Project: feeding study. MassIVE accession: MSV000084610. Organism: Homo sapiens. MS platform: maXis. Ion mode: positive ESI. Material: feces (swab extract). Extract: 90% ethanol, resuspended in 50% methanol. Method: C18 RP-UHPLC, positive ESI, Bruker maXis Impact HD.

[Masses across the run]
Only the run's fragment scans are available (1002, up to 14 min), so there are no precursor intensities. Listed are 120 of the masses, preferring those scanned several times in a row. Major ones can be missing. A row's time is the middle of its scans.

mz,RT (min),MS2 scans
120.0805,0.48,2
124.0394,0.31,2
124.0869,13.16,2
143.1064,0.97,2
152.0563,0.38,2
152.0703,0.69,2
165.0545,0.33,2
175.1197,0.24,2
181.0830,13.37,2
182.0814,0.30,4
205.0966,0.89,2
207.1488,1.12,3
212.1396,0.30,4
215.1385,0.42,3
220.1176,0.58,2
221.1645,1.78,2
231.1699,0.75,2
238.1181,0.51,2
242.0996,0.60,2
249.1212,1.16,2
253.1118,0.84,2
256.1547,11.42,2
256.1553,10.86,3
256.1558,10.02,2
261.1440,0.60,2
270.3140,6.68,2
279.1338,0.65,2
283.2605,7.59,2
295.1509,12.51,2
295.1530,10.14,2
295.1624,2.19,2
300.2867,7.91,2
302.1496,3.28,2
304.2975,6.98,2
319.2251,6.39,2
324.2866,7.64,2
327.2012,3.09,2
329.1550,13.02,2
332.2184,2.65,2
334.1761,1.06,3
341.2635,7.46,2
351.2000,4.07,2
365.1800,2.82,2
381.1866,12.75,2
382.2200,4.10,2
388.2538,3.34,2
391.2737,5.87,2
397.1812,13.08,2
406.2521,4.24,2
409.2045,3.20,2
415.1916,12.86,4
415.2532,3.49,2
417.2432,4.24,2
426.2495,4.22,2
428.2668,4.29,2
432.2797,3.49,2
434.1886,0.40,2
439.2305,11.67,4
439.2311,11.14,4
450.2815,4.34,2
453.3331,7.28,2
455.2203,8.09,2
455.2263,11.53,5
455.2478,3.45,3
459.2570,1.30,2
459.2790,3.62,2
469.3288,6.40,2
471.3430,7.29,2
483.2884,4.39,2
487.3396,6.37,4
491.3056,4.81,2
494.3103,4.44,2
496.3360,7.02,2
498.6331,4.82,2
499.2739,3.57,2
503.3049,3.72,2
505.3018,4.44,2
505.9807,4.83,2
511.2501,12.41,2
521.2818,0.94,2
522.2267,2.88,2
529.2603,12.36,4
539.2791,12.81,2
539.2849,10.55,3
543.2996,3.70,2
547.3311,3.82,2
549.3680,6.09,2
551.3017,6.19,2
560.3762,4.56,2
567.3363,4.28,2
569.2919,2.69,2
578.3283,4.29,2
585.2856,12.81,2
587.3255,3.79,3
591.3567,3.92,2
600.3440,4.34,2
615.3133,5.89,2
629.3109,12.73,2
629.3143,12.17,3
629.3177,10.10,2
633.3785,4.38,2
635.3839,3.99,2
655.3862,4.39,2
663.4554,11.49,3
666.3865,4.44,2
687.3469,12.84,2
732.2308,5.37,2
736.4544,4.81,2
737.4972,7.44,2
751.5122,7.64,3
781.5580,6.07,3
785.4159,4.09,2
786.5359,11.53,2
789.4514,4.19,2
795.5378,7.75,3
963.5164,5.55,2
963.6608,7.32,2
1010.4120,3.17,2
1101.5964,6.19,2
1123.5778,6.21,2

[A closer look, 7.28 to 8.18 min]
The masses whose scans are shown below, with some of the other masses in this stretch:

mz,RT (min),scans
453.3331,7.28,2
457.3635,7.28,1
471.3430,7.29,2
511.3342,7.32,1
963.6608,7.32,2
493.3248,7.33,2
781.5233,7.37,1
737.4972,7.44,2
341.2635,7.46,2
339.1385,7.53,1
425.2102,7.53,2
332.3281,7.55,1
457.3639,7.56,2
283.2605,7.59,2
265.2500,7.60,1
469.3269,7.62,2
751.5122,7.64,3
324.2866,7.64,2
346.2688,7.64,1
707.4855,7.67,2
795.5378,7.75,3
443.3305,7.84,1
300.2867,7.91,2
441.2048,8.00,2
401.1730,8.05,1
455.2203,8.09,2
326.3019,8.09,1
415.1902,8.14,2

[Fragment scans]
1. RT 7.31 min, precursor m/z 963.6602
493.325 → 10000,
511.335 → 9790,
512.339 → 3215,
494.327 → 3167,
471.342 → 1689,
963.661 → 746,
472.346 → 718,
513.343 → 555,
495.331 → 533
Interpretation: Composition C60H92NaO8+; not identified further.

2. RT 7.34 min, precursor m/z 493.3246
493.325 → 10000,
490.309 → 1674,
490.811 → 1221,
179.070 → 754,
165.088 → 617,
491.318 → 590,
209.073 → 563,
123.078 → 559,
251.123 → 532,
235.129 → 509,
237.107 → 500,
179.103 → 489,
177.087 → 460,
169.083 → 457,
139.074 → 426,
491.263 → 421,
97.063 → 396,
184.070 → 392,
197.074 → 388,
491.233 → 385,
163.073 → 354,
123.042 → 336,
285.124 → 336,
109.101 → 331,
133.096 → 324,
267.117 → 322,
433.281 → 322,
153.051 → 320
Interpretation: Composition C30H46NaO4+; not identified further. This ion alone may not settle the call.

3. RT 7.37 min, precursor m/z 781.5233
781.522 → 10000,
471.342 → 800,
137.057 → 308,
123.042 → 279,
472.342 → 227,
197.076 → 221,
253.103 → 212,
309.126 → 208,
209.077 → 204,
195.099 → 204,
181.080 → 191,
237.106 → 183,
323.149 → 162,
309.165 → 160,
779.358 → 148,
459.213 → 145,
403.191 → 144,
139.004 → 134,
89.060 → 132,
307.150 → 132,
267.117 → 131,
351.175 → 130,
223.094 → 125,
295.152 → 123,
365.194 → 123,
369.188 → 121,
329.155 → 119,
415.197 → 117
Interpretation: By mass alone: 89.060 C4H9O2+. Often a marker: 89.060 (polyethylene glycol unit); isomers are possible.

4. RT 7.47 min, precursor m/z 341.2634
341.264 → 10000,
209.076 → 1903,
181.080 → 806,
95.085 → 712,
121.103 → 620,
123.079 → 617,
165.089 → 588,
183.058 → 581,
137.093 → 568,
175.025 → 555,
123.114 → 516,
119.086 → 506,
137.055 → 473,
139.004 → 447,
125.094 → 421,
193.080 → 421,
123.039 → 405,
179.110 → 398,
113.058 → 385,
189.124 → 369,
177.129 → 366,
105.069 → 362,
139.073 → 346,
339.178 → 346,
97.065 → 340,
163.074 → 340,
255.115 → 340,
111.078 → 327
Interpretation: By mass alone: 119.086 C9H11+.

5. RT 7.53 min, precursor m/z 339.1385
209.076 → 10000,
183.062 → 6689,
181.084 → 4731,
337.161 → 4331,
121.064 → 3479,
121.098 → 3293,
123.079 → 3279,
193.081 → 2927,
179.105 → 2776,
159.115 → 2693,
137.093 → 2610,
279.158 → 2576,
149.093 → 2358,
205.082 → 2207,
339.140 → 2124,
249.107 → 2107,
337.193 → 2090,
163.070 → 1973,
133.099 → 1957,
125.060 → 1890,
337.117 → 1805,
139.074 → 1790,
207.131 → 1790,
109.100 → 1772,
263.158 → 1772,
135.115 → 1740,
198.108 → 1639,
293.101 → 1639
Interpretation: Mass differences fit C6H10O4 to 193.081. Tentative composition C15H24NaO7+. This spectrum alone may not be enough to confirm it.

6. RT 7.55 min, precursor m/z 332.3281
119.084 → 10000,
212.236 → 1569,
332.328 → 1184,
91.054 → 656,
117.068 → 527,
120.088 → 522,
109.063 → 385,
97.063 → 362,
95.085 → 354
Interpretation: Fragments: 212.236 C14H30N+, 119.084 C9H11+. [M]+ of C23H42N; a weak lead is dodecyl-[(4-ethylphenyl)methyl]-dimethylazanium, CCCCCCCCCCCC[N+](C)(C)Cc1ccc(CC)cc1 or something close to it.

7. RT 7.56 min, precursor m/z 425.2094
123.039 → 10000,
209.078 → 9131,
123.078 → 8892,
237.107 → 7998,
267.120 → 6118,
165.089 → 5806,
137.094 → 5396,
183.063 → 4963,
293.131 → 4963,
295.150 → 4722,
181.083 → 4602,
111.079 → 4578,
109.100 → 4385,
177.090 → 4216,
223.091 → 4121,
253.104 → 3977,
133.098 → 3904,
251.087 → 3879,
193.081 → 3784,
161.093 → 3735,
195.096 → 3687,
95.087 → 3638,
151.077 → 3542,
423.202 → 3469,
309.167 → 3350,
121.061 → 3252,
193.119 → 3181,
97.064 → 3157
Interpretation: By mass alone: 95.087 C7H11+.

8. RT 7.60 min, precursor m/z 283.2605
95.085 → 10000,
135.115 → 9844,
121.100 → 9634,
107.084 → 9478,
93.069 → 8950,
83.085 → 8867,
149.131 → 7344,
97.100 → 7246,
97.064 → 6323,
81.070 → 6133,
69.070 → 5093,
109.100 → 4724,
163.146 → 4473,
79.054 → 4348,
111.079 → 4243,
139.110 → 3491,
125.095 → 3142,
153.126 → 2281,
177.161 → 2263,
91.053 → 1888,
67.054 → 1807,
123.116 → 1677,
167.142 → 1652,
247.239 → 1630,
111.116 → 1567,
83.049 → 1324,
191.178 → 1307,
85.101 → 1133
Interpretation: Assigned ions: 135.115 C10H15+, 95.085 C7H11+. Composition C18H35O2+; not identified further.

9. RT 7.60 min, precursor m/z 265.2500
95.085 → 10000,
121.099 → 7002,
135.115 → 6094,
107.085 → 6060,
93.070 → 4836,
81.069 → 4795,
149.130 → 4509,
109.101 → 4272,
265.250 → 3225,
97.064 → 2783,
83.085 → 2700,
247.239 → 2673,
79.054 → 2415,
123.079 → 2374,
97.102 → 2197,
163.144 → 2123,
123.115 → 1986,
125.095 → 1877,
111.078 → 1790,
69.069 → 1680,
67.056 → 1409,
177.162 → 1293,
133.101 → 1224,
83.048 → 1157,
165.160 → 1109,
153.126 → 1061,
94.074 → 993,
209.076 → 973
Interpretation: Mass differences fit H2O to 247.239. Composition C18H33O+; not identified further. A better scan would help confirm this.

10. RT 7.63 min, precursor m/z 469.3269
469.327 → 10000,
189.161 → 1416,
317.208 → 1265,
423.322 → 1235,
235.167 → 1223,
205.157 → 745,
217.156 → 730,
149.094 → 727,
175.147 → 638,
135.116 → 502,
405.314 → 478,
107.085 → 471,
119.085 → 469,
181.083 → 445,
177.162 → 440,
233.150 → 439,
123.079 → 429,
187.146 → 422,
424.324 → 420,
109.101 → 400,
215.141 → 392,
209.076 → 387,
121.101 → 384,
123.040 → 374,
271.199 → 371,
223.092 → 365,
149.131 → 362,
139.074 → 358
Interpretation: Fragments: 423.322 C29H43O2+, 317.208 C20H29O3+, 235.167 C15H23O2+, 217.156 C15H21O+, 205.157 C14H21O+, 189.161 C14H21+. Composition C30H45O4+; not identified further.

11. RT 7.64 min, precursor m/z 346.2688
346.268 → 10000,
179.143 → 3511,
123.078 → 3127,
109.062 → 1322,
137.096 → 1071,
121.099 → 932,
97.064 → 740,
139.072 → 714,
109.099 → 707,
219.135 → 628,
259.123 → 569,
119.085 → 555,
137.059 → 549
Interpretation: Probably NAE 18:2, C20H37NO2, as [M+Na]+. This ion alone may not settle the call.

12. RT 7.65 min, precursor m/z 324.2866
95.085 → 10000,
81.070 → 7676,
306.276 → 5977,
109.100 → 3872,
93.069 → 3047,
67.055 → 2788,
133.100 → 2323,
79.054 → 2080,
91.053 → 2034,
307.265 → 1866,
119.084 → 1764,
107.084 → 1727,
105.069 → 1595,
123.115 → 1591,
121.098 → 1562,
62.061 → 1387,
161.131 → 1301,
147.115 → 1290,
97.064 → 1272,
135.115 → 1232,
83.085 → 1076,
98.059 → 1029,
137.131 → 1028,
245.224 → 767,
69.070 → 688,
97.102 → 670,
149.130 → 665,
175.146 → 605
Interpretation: Comes out with scan 11, and together they fit one molecule, C20H37NO2, as [M+Na]+ there and [M+H]+ here. The ion is then C20H38NO2+.

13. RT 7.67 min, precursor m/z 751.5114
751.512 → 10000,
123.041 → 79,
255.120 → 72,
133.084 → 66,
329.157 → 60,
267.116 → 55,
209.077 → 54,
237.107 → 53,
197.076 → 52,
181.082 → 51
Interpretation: Tentative composition C37H76NaO13+. This ion alone may not settle the call.

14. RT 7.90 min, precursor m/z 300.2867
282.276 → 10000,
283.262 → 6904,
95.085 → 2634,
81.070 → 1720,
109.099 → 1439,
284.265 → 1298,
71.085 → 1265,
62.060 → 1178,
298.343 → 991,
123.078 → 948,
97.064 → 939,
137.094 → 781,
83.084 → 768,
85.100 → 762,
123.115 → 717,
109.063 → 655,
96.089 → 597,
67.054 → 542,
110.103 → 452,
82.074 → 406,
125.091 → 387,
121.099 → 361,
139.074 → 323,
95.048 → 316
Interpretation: Mass differences fit NH3 to 283.262, H2O to 282.276. [M+H]+ of C18H37NO2; a weak lead is Palmitoylethanolamide, CCCCCCCCCCCCCCCC(=O)NCCO or something close to it. A better scan would help confirm this.
Ranked candidates for C18H37NO2 [M+H]+:
28% Palmitoylethanolamide, CCCCCCCCCCCCCCCC(=O)NCCO
72% none of these

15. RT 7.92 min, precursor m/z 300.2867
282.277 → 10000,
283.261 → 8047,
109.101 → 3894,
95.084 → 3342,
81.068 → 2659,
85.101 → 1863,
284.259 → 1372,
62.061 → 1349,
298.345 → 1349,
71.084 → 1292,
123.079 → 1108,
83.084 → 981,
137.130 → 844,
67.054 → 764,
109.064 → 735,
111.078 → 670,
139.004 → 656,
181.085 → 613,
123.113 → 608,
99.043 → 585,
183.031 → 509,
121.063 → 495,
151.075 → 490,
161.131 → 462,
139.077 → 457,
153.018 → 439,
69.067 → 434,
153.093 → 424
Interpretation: Mass differences fit NH3 to 283.261, H2O to 282.277. Assigned product ions: 283.261 C18H35O2+, 282.277 C18H36NO+. [M+H]+ of C18H37NO2; probably Palmitoylethanolamide, CCCCCCCCCCCCCCCC(=O)NCCO or a near isomer. Likely class: Organonitrogen compounds.

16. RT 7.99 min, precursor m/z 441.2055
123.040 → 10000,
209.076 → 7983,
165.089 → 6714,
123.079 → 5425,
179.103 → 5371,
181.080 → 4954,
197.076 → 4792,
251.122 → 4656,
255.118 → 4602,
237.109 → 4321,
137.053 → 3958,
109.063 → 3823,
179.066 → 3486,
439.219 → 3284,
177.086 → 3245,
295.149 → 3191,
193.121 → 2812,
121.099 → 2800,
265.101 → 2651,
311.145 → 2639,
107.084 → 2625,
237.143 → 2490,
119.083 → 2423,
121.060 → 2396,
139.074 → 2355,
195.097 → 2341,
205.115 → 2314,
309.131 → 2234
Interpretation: Mass differences fit C6H10O4 to 295.149. C20H34NaO9+; most likely C20H34O9 as [M+Na]+. No structure assigned. A better scan would help confirm this.

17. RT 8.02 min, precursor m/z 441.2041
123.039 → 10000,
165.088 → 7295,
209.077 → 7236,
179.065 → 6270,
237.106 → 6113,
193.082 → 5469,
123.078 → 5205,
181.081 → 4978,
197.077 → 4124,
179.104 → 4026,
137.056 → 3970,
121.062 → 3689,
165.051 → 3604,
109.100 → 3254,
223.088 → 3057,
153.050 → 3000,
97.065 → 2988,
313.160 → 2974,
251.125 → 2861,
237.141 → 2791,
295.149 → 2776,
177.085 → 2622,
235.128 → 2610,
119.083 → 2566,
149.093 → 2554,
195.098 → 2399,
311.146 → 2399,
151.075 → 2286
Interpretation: Mass differences fit C6H10O4 to 295.149. C20H34NaO9+; most likely C20H34O9 as [M+Na]+. No structure assigned. A better scan would help confirm this.

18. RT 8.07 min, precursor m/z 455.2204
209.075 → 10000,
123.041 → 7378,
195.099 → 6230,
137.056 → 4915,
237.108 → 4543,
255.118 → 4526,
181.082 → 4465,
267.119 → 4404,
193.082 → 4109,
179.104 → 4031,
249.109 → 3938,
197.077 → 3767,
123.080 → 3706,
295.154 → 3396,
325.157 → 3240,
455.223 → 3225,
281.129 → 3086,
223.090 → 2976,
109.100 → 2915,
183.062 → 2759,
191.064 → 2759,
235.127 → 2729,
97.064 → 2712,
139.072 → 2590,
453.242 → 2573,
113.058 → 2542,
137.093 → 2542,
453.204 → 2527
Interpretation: C21H36NaO9+; most likely C21H36O9 as [M+Na]+. No structure assigned. A better scan would help confirm this.

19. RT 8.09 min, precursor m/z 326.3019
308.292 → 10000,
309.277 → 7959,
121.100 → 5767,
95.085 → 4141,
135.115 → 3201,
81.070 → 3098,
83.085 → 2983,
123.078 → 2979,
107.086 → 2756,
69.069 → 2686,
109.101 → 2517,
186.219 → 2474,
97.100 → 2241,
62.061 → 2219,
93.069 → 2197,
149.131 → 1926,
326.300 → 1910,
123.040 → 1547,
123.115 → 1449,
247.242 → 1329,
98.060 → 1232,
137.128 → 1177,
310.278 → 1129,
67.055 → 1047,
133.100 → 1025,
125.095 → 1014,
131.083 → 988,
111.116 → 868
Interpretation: Peaks explained: 309.277 C20H37O2+, 308.292 C20H38NO+, 121.100 C9H13+, 95.085 C7H11+. [M+H]+ of NAE 18:1, C20H39NO2.

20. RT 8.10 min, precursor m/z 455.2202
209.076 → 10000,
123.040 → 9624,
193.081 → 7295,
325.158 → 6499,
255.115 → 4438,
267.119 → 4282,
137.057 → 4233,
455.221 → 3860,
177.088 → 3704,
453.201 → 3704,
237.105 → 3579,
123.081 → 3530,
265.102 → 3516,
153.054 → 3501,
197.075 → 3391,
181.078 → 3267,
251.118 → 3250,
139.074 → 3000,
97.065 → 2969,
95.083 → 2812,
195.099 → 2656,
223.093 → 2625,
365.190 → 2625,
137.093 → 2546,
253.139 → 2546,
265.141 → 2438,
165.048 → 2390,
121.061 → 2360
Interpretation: C21H36NaO9+; most likely C21H36O9 as [M+Na]+. No structure assigned. A better scan would help confirm this.

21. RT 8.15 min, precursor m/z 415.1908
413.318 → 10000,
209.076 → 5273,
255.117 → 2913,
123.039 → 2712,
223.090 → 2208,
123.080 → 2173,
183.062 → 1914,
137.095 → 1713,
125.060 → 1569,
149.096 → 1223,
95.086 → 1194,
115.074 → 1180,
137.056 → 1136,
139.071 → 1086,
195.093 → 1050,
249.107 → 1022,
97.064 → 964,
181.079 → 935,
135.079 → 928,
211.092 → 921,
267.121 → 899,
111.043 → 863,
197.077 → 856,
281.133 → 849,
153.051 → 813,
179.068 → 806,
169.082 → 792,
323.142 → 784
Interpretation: By mass alone: 95.086 C7H11+.

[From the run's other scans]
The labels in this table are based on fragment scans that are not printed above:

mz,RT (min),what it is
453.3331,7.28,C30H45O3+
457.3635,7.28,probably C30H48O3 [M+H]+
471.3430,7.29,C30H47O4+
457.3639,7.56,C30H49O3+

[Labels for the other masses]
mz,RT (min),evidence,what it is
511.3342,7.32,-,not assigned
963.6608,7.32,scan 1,C60H92NaO8+
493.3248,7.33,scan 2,probably C30H46NaO4+
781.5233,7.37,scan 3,not assigned
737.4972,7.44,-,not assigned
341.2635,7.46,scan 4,not assigned
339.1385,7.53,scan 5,tentatively C15H24NaO7+
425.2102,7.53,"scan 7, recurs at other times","not assigned (perhaps background, or a peak's tail)"
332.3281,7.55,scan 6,"tentatively dodecyl-[(4-ethylphenyl)methyl]-dimethylazanium or an isomer, C23H42N [M]+, usually a lab contaminant"
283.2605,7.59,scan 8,C18H35O2+
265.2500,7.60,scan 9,probably C18H33O+
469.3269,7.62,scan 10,C30H45O4+
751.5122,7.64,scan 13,tentatively C37H76NaO13+
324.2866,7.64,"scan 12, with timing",probably [M+H]+ of the molecule that gives 346.2688 (likely NAE 18:2)
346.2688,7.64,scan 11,"likely NAE 18:2, C20H37NO2 [M+Na]+"
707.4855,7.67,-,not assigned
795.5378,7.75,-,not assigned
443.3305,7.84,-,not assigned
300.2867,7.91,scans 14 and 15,"likely Palmitoylethanolamide or an isomer, C18H37NO2 [M+H]+"
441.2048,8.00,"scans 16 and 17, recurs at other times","probably C20H34O9 [M+Na]+ (perhaps background, or a peak's tail)"
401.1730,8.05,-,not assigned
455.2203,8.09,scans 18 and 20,probably C21H36O9 [M+Na]+
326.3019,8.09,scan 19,"NAE 18:1, C20H39NO2 [M+H]+"
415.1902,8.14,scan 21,not assigned

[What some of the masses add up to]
- At 7.64 min, 2 masses probably come from one molecule, likely NAE 18:2 (C20H37NO2): 346.2688 [M+Na]+ and 324.2866 [M+H]+.